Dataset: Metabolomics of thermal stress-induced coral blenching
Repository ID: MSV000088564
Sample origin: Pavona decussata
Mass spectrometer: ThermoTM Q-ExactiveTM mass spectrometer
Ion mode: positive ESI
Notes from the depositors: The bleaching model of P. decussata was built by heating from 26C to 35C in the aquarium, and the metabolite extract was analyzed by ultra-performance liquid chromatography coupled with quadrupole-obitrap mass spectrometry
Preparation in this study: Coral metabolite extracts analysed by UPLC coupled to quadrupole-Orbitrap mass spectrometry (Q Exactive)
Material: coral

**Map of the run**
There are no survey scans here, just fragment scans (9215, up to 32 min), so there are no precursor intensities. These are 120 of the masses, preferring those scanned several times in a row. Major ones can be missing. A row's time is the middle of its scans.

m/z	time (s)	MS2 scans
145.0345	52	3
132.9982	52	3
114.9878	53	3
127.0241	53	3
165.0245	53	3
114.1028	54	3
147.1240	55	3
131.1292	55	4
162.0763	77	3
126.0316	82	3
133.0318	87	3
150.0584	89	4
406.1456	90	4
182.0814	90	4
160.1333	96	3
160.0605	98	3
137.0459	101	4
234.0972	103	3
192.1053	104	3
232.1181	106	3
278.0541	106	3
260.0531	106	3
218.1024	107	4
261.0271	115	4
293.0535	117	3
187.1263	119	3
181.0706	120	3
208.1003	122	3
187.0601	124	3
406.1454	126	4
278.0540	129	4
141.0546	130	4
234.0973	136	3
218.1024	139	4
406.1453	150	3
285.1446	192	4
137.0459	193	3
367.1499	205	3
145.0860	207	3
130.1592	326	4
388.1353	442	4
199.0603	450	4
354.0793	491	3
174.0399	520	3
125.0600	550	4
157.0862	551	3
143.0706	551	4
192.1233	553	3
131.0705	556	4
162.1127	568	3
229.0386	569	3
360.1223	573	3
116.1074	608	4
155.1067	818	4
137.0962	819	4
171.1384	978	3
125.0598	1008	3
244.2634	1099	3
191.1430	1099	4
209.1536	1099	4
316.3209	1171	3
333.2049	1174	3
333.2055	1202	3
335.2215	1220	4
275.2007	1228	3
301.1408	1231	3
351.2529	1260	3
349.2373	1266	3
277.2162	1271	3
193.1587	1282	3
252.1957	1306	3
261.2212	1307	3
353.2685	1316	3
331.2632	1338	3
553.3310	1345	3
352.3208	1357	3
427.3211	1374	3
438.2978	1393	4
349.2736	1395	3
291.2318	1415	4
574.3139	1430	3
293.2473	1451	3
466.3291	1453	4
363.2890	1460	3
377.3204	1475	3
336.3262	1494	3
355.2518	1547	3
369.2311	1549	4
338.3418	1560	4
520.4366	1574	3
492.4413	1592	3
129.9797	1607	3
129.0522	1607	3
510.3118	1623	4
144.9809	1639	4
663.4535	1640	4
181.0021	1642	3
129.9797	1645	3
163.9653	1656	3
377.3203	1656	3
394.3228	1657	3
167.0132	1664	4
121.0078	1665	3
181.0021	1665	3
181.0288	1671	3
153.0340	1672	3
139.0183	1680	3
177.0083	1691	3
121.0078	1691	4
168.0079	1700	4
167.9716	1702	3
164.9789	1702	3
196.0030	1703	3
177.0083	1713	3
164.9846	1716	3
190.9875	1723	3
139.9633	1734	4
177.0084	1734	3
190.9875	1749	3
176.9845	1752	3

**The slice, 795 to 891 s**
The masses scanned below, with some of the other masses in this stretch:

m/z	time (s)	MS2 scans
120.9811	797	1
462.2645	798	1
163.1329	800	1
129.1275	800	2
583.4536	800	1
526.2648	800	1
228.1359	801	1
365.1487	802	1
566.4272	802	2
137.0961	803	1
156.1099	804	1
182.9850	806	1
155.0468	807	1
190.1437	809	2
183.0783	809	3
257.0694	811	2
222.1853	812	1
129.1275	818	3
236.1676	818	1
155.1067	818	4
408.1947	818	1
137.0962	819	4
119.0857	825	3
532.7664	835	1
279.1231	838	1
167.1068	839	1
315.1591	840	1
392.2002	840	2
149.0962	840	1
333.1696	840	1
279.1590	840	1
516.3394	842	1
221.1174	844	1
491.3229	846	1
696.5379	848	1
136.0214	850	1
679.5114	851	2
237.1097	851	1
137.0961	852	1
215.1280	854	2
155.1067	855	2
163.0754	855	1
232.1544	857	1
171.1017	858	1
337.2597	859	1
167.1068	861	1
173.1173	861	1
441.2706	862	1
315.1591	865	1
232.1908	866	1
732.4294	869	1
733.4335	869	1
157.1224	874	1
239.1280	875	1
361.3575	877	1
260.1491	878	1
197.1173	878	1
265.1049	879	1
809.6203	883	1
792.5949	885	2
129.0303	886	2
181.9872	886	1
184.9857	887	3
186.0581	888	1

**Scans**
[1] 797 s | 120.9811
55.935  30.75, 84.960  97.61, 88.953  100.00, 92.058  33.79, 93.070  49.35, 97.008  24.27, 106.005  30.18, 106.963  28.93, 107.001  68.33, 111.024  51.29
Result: Neutral losses: 2 H2O to 84.960. No confident formula. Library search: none.

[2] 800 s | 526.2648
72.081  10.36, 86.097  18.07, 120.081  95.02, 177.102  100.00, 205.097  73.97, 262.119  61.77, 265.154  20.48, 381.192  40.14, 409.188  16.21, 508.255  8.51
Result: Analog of PheGlyGlyPhe (NC(Cc1ccccc1)C(=O)NCC(=O)NCC(=O)NC(Cc1ccccc1)C(=O)O); mass difference +99.0684, +C5H9NO. So [M+H]+ of C27H35N5O6. Treat the relationship as a lead only.
Assigned peaks: 120.081 C8H10N+; 177.102 C10H13N2O+; 205.097 C11H13N2O2+; 262.119 C13H16N3O3+; 265.154 C12H19N5O2+•; 381.192 C21H25N4O3+ loss of C6H11NO3; 409.188 C22H25N4O4+ loss of C5H11NO2; 508.255 C27H34N5O5+ loss of H2O

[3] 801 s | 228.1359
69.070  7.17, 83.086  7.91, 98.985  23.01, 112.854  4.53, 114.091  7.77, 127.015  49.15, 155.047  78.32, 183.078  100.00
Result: C8H23NO4P+; most likely C8H19O4P as [M+NH4]+. No structure assigned. Class: Organic phosphoric acids and derivatives.
Possible structures for C8H19O4P [M+NH4]+ (probability): butyl diethyl phosphate, CCCCOP(=O)(OCC)OCC 40%; diethyl 2-methylpropyl phosphate, CCOP(=O)(OCC)OCC(C)C 3%; not listed 57%
Assigned peaks: 69.070 C5H9+; 83.086 C6H11+; 98.985 H4O4P+ loss of C8H19N; 127.015 C2H8O4P+ loss of C6H15N; 155.047 C4H12O4P+ loss of C4H11N; 183.078 C6H16O4P+ loss of C2H7N

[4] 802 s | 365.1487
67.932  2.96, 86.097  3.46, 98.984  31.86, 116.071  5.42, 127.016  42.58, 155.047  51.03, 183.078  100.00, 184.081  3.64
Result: The ion is C12H31O8P2+. Class: Organic phosphoric acids and derivatives.
Assigned peaks: 98.984 H4O4P+; 127.016 C2H8O4P+; 155.047 C4H12O4P+; 183.078 C6H16O4P+ loss of C6H15O4P

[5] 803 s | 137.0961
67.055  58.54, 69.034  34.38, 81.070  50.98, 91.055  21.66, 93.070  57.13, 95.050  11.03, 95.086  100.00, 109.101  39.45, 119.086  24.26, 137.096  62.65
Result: The ion is C9H13O+.
Assigned peaks: 67.055 C5H7+ loss of C4H6O; 69.034 C4H5O+ loss of C5H8; 81.070 C6H9+ loss of C3H4O; 91.055 C7H7+ loss of C2H6O; 93.070 C7H9+ loss of C2H4O; 95.050 C6H7O+ loss of C3H6; 95.086 C7H11+ loss of C2H2O; 109.101 C8H13+ loss of CO; 119.086 C9H11+ loss of H2O; 137.096 precursor

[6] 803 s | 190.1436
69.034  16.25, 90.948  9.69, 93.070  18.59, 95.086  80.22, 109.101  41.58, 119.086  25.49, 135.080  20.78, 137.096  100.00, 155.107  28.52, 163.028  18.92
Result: C9H20NO3+; most likely C9H16O3 as [M+NH4]+. No structure assigned.
Assigned peaks: 69.034 C4H5O+; 93.070 C7H9+; 95.086 C7H11+; 109.101 C8H13+; 119.086 C9H11+; 137.096 C9H13O+ loss of 2 H2O + NH3; 155.107 C9H15O2+ loss of H2O + NH3

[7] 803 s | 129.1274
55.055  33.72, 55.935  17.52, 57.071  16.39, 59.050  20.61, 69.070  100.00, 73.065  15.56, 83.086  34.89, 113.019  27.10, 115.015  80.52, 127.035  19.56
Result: C8H17O+; most likely C8H16O as [M+H]+. No structure assigned.
Possible structures for C8H16O [M+H]+ (probability): 1-Octen-3-ol, C=CC(O)CCCCC 44%; not listed 56%
Assigned peaks: 55.055 C4H7+ loss of C4H10O; 57.071 C4H9+ loss of C4H8O; 59.050 C3H7O+ loss of C5H10; 69.070 C5H9+ loss of C3H8O; 73.065 C4H9O+ loss of C4H8; 83.086 C6H11+ loss of C2H6O

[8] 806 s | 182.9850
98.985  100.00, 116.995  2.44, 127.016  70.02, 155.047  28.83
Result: Reads as inorganic or metal-containing ion. This scan alone may not settle the call.

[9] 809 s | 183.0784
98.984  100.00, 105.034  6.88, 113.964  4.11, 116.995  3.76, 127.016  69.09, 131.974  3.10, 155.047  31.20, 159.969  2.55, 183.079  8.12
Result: Best structure, with high confidence: Triethyl phosphate, CCOP(=O)(OCC)OCC (C6H15O4P, [M+H]+). Class: Organic phosphoric acids and derivatives.
Possible structures for C6H15O4P [M+H]+ (probability): Triethyl phosphate, CCOP(=O)(OCC)OCC 97%; not listed 3%
Assigned peaks: 98.984 H4O4P+ loss of C6H12; 127.016 C2H8O4P+ loss of C4H8; 155.047 C4H12O4P+ loss of C2H4; 183.079 precursor

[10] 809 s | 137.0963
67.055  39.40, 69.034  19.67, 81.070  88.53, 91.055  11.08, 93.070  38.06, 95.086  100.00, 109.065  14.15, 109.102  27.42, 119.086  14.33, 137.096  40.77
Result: The ion is C9H13O+.
Assigned peaks: 67.055 C5H7+ loss of C4H6O; 69.034 C4H5O+ loss of C5H8; 81.070 C6H9+ loss of C3H4O; 91.055 C7H7+ loss of C2H6O; 93.070 C7H9+ loss of C2H4O; 95.086 C7H11+ loss of C2H2O; 109.065 C7H9O+ loss of C2H4; 109.102 C8H13+ loss of CO; 119.086 C9H11+ loss of H2O; 137.096 precursor

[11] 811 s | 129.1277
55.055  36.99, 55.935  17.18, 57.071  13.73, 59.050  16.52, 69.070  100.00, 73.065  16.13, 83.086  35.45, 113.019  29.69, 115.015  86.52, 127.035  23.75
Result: C8H17O+; most likely C8H16O as [M+H]+. No structure assigned.
Possible structures for C8H16O [M+H]+ (probability): 1-Octen-3-ol, C=CC(O)CCCCC 44%; not listed 56%
Assigned peaks: 55.055 C4H7+ loss of C4H10O; 57.071 C4H9+ loss of C4H8O; 59.050 C3H7O+ loss of C5H10; 69.070 C5H9+ loss of C3H8O; 73.065 C4H9O+ loss of C4H8; 83.086 C6H11+ loss of C2H6O

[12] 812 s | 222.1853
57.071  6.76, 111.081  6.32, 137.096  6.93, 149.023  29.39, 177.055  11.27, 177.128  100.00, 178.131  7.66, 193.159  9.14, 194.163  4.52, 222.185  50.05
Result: The ion is C14H24NO+. Class: Benzene and substituted derivatives.
Assigned peaks: 57.071 C4H9+ loss of C10H15NO; 111.081 C7H11O+ loss of C7H13N; 137.096 C9H13O+ loss of C5H11N; 177.128 C12H17O+ loss of C2H7N; 193.159 C13H21O+ loss of CH3N; 222.185 precursor

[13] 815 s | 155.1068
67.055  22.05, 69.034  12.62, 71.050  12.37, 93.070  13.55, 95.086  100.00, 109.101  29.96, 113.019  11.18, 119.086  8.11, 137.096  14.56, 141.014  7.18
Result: The ion is C9H15O2+.
Assigned peaks: 67.055 C5H7+ loss of C4H8O2; 69.034 C4H5O+ loss of C5H10O; 71.050 C4H7O+ loss of C5H8O; 93.070 C7H9+ loss of C2H6O2; 95.086 C7H11+ loss of C2H4O2; 109.101 C8H13+ loss of CH2O2; 119.086 C9H11+ loss of 2 H2O; 137.096 C9H13O+ loss of H2O

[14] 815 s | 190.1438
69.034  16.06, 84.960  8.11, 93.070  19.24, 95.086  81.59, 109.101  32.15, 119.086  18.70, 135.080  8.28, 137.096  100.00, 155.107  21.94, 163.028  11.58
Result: C9H20NO3+; most likely C9H16O3 as [M+NH4]+. No structure assigned.
Assigned peaks: 69.034 C4H5O+; 93.070 C7H9+; 95.086 C7H11+; 109.101 C8H13+; 119.086 C9H11+; 137.096 C9H13O+ loss of 2 H2O + NH3; 155.107 C9H15O2+ loss of H2O + NH3

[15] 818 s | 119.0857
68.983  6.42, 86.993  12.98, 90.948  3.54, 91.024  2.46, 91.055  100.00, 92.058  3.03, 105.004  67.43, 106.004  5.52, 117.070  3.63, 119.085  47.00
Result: The ion is C9H11+. This ion alone may not settle the call.
Assigned peaks: 91.055 C7H7+ loss of C2H4; 119.085 precursor

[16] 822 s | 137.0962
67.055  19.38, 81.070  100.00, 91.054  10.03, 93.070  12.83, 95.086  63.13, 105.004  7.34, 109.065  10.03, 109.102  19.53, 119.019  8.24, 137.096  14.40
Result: The ion is C9H13O+.
Assigned peaks: 67.055 C5H7+ loss of C4H6O; 81.070 C6H9+ loss of C3H4O; 91.054 C7H7+ loss of C2H6O; 93.070 C7H9+ loss of C2H4O; 95.086 C7H11+ loss of C2H2O; 109.065 C7H9O+ loss of C2H4; 109.102 C8H13+ loss of CO; 137.096 precursor

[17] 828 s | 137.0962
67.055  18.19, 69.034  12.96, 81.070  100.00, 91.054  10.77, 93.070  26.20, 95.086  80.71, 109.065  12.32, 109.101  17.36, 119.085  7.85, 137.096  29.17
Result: The ion is C9H13O+.
Assigned peaks: 67.055 C5H7+ loss of C4H6O; 69.034 C4H5O+ loss of C5H8; 81.070 C6H9+ loss of C3H4O; 91.054 C7H7+ loss of C2H6O; 93.070 C7H9+ loss of C2H4O; 95.086 C7H11+ loss of C2H2O; 109.065 C7H9O+ loss of C2H4; 109.101 C8H13+ loss of CO; 119.085 C9H11+ loss of H2O; 137.096 precursor

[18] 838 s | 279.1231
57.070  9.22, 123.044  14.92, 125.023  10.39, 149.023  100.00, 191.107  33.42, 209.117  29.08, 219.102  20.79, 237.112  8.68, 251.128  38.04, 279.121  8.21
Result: C15H19O5+; most likely C15H18O5 as [M+H]+. No structure assigned.
Assigned peaks: 57.070 C4H9+; 123.044 C7H7O2+ loss of C8H12O3; 125.023 C6H5O3+ loss of C9H14O2; 149.023 C8H5O3+ loss of C7H14O2; 191.107 C12H15O2+ loss of C3H4O3; 209.117 C12H17O3+ loss of C3H2O2; 219.102 C13H15O3+ loss of C2H4O2; 237.112 C13H17O4+ loss of C2H2O; 251.128 C14H19O4+ loss of CO; 279.121 precursor

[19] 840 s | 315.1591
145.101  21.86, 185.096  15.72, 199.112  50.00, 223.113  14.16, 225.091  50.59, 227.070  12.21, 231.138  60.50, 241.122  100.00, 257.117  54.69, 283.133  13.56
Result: The ion is C19H23O4+.
Assigned peaks: 145.101 C11H13+ loss of C8H10O4; 185.096 C13H13O+ loss of C6H10O3; 199.112 C14H15O+ loss of C5H8O3; 223.113 C16H15O+ loss of C3H8O3; 225.091 C15H13O2+ loss of C4H10O2; 227.070 C14H11O3+ loss of C5H12O; 231.138 C15H19O2+ loss of C4H4O2; 283.133 C18H19O3+ loss of CH4O

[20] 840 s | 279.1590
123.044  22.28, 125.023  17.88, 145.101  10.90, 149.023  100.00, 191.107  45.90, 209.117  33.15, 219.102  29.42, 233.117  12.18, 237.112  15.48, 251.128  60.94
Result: C16H23O4+; most likely C16H22O4 as [M+H]+. No structure assigned.
Possible structures for C16H22O4 [M+H]+ (probability): Dibutyl phthalate, CCCCOC(=O)c1ccccc1C(=O)OCCCC 20%; CC1=CC2CC1C(C(=O)OC(C)C)=C2C(=O)OC(C)C 6%; Dibutyl terephthalate, CCCCOC(=O)c1ccc(C(=O)OCCCC)cc1 6%; di-sec-butyl phthalate, CCC(C)OC(=O)c1ccccc1C(=O)OC(C)CC 4%; not listed 64%
Assigned peaks: 123.044 C7H7O2+ loss of C9H16O2; 125.023 C6H5O3+ loss of C10H18O; 145.101 C11H13+ loss of C5H10O4; 149.023 C8H5O3+ loss of C8H18O; 191.107 C12H15O2+ loss of C4H8O2; 209.117 C12H17O3+ loss of C4H6O; 219.102 C13H15O3+ loss of C3H8O; 233.117 C14H17O3+ loss of C2H6O; 237.112 C13H17O4+ loss of C3H6; 251.128 C14H19O4+ loss of C2H4

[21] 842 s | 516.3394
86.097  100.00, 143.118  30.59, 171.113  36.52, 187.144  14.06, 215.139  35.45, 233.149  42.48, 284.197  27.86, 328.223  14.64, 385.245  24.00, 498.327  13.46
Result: C24H46N5O7+; most likely C24H45N5O7 as [M+H]+. No structure assigned. Class: Carboxylic acids and derivatives.
Assigned peaks: 86.097 C5H12N+; 143.118 C7H15N2O+; 171.113 C8H15N2O2+; 187.144 C9H19N2O2+; 215.139 C10H19N2O3+; 233.149 C10H21N2O4+; 328.223 C16H30N3O4+ loss of C8H16N2O3; 385.245 C18H33N4O5+ loss of C6H13NO2

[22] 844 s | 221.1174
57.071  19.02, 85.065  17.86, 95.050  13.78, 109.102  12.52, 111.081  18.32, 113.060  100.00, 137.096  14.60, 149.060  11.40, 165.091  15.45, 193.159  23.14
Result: C13H17O3+; most likely C13H16O3 as [M+H]+. No structure assigned.
Assigned peaks: 57.071 C4H9+ loss of C9H8O3; 85.065 C5H9O+ loss of C8H8O2; 95.050 C6H7O+ loss of C7H10O2; 109.102 C8H13+ loss of C5H4O3; 111.081 C7H11O+ loss of C6H6O2; 113.060 C6H9O2+ loss of C7H8O; 137.096 C9H13O+ loss of C4H4O2; 149.060 C9H9O2+ loss of C4H8O; 165.091 C10H13O2+ loss of C3H4O

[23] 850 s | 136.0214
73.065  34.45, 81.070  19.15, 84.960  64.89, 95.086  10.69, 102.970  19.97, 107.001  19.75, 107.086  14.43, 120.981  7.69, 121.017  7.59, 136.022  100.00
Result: No confident formula. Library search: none.

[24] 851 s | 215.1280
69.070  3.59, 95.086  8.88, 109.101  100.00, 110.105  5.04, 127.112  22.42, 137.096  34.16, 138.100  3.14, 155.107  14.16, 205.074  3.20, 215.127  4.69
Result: C11H19O4+; most likely C11H18O4 as [M+H]+. No structure assigned.
Assigned peaks: 95.086 C7H11+ loss of C4H8O4; 109.101 C8H13+ loss of C3H6O4; 127.112 C8H15O+ loss of C3H4O3; 137.096 C9H13O+ loss of C2H6O3; 155.107 C9H15O2+ loss of C2H4O2; 215.127 precursor

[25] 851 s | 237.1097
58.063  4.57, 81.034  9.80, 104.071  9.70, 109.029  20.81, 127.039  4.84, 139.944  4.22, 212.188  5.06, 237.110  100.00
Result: Elutes with scan 24, and together they fit one molecule, C11H18O4, as [M+H]+ there and [M+Na]+ here. The ion is then C11H18NaO4+.
Assigned peaks: 81.034 C5H5O+ loss of C6H13NaO3; 109.029 C6H5O2+; 127.039 C6H7O3+ loss of C5H11NaO; 237.110 precursor

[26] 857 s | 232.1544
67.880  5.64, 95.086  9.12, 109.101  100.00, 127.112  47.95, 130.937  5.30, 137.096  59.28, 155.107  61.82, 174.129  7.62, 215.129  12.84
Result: Appears at about the same time as scan 24, and the two masses fit one molecule, C11H18O4, as [M+H]+ there and [M+NH4]+ here. That would make the ion C11H22NO4+.
Assigned peaks: 95.086 C7H11+ loss of C4H11NO4; 109.101 C8H13+ loss of C3H9NO4; 127.112 C8H15O+ loss of C3H7NO3; 137.096 C9H13O+; 155.107 C9H15O2+ loss of C2H7NO2; 215.129 C11H19O4+ loss of NH3

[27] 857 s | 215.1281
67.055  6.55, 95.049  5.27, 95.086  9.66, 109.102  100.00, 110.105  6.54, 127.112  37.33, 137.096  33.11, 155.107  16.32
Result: C11H19O4+; most likely C11H18O4 as [M+H]+. No structure assigned.
Assigned peaks: 67.055 C5H7+ loss of C6H12O4; 95.049 C6H7O+ loss of C5H12O3; 95.086 C7H11+ loss of C4H8O4; 109.102 C8H13+ loss of C3H6O4; 127.112 C8H15O+ loss of C3H4O3; 137.096 C9H13O+ loss of C2H6O3; 155.107 C9H15O2+ loss of C2H4O2

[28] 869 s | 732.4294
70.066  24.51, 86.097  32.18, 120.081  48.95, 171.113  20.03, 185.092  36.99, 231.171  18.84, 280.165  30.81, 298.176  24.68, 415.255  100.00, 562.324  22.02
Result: C36H58N7O9+; most likely C36H57N7O9 as [M+H]+. No structure assigned.
Assigned peaks: 70.066 C4H8N+; 86.097 C5H12N+; 120.081 C8H10N+; 171.113 C8H15N2O2+; 185.092 C8H13N2O3+; 231.171 C11H23N2O3+; 280.165 C14H22N3O3+; 298.176 C14H24N3O4+; 415.255 C19H35N4O6+; 562.324 C28H44N5O7+ loss of C8H14N2O2

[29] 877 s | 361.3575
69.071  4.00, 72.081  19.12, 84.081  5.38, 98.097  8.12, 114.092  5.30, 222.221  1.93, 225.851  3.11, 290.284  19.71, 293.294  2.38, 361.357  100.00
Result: The ion is C24H45N2+.
Assigned peaks: 69.071 C5H9+; 72.081 C4H10N+; 84.081 C5H10N+; 98.097 C6H12N+; 222.221 C15H28N+ loss of C9H17N; 361.357 precursor

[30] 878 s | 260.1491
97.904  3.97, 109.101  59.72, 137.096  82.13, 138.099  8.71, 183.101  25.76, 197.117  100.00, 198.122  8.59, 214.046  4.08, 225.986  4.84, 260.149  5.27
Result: C12H22NO5+; most likely C12H18O5 as [M+NH4]+. No structure assigned.
Assigned peaks: 109.101 C8H13+ loss of C4H9NO5; 137.096 C9H13O+ loss of C3H9NO4; 183.101 C10H15O3+ loss of C2H7NO2; 197.117 C11H17O3+ loss of CH5NO2; 260.149 precursor

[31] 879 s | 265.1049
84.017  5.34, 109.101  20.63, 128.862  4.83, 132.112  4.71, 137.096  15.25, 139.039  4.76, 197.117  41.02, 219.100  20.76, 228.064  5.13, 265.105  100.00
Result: Elutes with scan 30, and the two masses fit one molecule, C12H18O5, as [M+NH4]+ there and [M+Na]+ here. The ion is then C12H18NaO5+.
Assigned peaks: 109.101 C8H13+ loss of C4H5NaO5; 137.096 C9H13O+ loss of C3H5NaO4; 139.039 C7H7O3+ loss of C5H11NaO2; 197.117 C11H17O3+ loss of CHNaO2; 219.100 C11H16NaO3+ loss of CH2O2; 265.105 precursor

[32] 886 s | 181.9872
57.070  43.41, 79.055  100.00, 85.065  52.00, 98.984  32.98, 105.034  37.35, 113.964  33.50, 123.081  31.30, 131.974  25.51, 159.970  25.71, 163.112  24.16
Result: Reads as inorganic or metal-containing ion. This scan alone may not settle the call.

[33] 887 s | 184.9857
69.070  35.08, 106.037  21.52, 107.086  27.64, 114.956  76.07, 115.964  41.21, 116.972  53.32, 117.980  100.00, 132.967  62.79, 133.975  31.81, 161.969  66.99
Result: Reads as inorganic or metal-containing ion.

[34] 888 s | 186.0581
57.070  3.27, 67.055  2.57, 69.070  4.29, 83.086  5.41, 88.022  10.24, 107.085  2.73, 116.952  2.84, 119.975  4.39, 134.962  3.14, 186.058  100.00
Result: Reads as inorganic or metal-containing ion. This scan alone may not settle the call.

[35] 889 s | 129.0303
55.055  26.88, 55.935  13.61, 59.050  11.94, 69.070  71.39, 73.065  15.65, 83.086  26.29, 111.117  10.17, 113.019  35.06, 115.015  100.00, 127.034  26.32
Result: No confident formula. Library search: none.

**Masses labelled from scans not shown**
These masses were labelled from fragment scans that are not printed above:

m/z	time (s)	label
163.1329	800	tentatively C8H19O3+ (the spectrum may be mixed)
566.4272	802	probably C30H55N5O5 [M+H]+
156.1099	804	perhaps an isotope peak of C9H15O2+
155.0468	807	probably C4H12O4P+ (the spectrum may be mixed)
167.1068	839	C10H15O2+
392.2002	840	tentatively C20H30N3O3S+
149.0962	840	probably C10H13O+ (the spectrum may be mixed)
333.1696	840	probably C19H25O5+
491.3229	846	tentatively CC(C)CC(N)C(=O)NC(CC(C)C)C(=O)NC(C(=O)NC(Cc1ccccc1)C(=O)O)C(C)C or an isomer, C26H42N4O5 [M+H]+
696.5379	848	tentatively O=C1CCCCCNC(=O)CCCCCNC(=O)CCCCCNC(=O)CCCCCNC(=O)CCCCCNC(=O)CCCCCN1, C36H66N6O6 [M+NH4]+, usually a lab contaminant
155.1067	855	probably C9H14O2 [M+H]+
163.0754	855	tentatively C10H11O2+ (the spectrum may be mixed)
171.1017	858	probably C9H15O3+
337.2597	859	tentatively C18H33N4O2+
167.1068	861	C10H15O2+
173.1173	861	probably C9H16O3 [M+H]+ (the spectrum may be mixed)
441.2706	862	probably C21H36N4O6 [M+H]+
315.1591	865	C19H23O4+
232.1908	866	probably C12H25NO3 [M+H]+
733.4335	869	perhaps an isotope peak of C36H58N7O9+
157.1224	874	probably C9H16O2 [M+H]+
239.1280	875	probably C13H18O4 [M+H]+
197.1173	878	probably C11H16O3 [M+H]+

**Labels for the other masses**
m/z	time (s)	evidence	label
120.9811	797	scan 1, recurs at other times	not assigned (perhaps background, or a peak's tail)
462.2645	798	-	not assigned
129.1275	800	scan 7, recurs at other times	probably C8H16O [M+H]+ (perhaps background, or a peak's tail)
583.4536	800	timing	probably [M+NH4]+ of the molecule that gives 566.4272 (C30H55N5O5)
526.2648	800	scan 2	probably C27H35N5O6 [M+H]+
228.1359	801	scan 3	probably C8H19O4P [M+NH4]+
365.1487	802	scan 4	C12H31O8P2+
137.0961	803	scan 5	C9H13O+
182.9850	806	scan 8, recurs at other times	probably an inorganic or metal-containing ion (perhaps background, or a peak's tail)
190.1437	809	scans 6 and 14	probably C9H16O3 [M+NH4]+
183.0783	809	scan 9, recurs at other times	Triethyl phosphate, C6H15O4P [M+H]+, usually a lab contaminant (perhaps background, or a peak's tail)
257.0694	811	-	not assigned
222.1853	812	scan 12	C14H24NO+
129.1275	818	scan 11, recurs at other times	probably C8H16O [M+H]+ (perhaps background, or a peak's tail)
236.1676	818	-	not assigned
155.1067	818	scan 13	C9H15O2+
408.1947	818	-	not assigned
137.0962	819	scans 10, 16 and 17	C9H13O+
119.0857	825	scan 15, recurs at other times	probably C9H11+ (perhaps background, or a peak's tail)
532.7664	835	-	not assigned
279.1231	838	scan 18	probably C15H18O5 [M+H]+
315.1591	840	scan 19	C19H23O4+
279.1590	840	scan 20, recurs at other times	probably C16H22O4 [M+H]+ (perhaps background, or a peak's tail)
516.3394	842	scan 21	probably C24H45N5O7 [M+H]+
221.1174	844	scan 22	probably C13H16O3 [M+H]+
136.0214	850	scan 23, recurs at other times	not assigned (perhaps background, or a peak's tail)
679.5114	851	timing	probably [M+H]+ of the molecule that gives 696.5379 (C36H66N6O6), usually a lab contaminant
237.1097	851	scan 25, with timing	probably [M+Na]+ of the molecule that gives 215.1280 (C11H18O4)
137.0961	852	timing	probably [M+H-H2O]+ of the molecule that gives 155.1067 (C9H14O2)
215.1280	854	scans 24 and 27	probably C11H18O4 [M+H]+
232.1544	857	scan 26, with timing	probably [M+NH4]+ of the molecule that gives 215.1280 (C11H18O4)
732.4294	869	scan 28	probably C36H57N7O9 [M+H]+
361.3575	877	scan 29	C24H45N2+
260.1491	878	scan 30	probably C12H18O5 [M+NH4]+
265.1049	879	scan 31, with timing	probably [M+Na]+ of the molecule that gives 260.1491 (C12H18O5)
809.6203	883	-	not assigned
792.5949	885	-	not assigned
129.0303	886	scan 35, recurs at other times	not assigned (perhaps background, or a peak's tail)
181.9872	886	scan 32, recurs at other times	probably an inorganic or metal-containing ion (perhaps background, or a peak's tail)
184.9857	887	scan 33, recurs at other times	probably an inorganic or metal-containing ion (perhaps background, or a peak's tail)
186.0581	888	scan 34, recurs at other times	probably an inorganic or metal-containing ion (perhaps background, or a peak's tail)

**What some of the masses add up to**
- At 802 s, 2 masses probably come from one molecule, C30H55N5O5: 566.4272 [M+H]+ and 583.4536 [M+NH4]+.
- At 848 s, 2 masses probably come from one molecule, tentatively O=C1CCCCCNC(=O)CCCCCNC(=O)CCCCCNC(=O)CCCCCNC(=O)CCCCCNC(=O)CCCCCN1 (C36H66N6O6), usually a lab contaminant: 696.5379 [M+NH4]+ and 679.5114 [M+H]+.
- At 854 s, 3 masses probably come from one molecule, C11H18O4: 215.1280 [M+H]+, 237.1097 [M+Na]+ and 232.1544 [M+NH4]+.
- At 855 s, 2 masses probably come from one molecule, C9H14O2: 155.1067 [M+H]+ and 137.0961 [M+H-H2O]+.
- At 878 s, 2 masses probably come from one molecule, C12H18O5: 260.1491 [M+NH4]+ and 265.1049 [M+Na]+.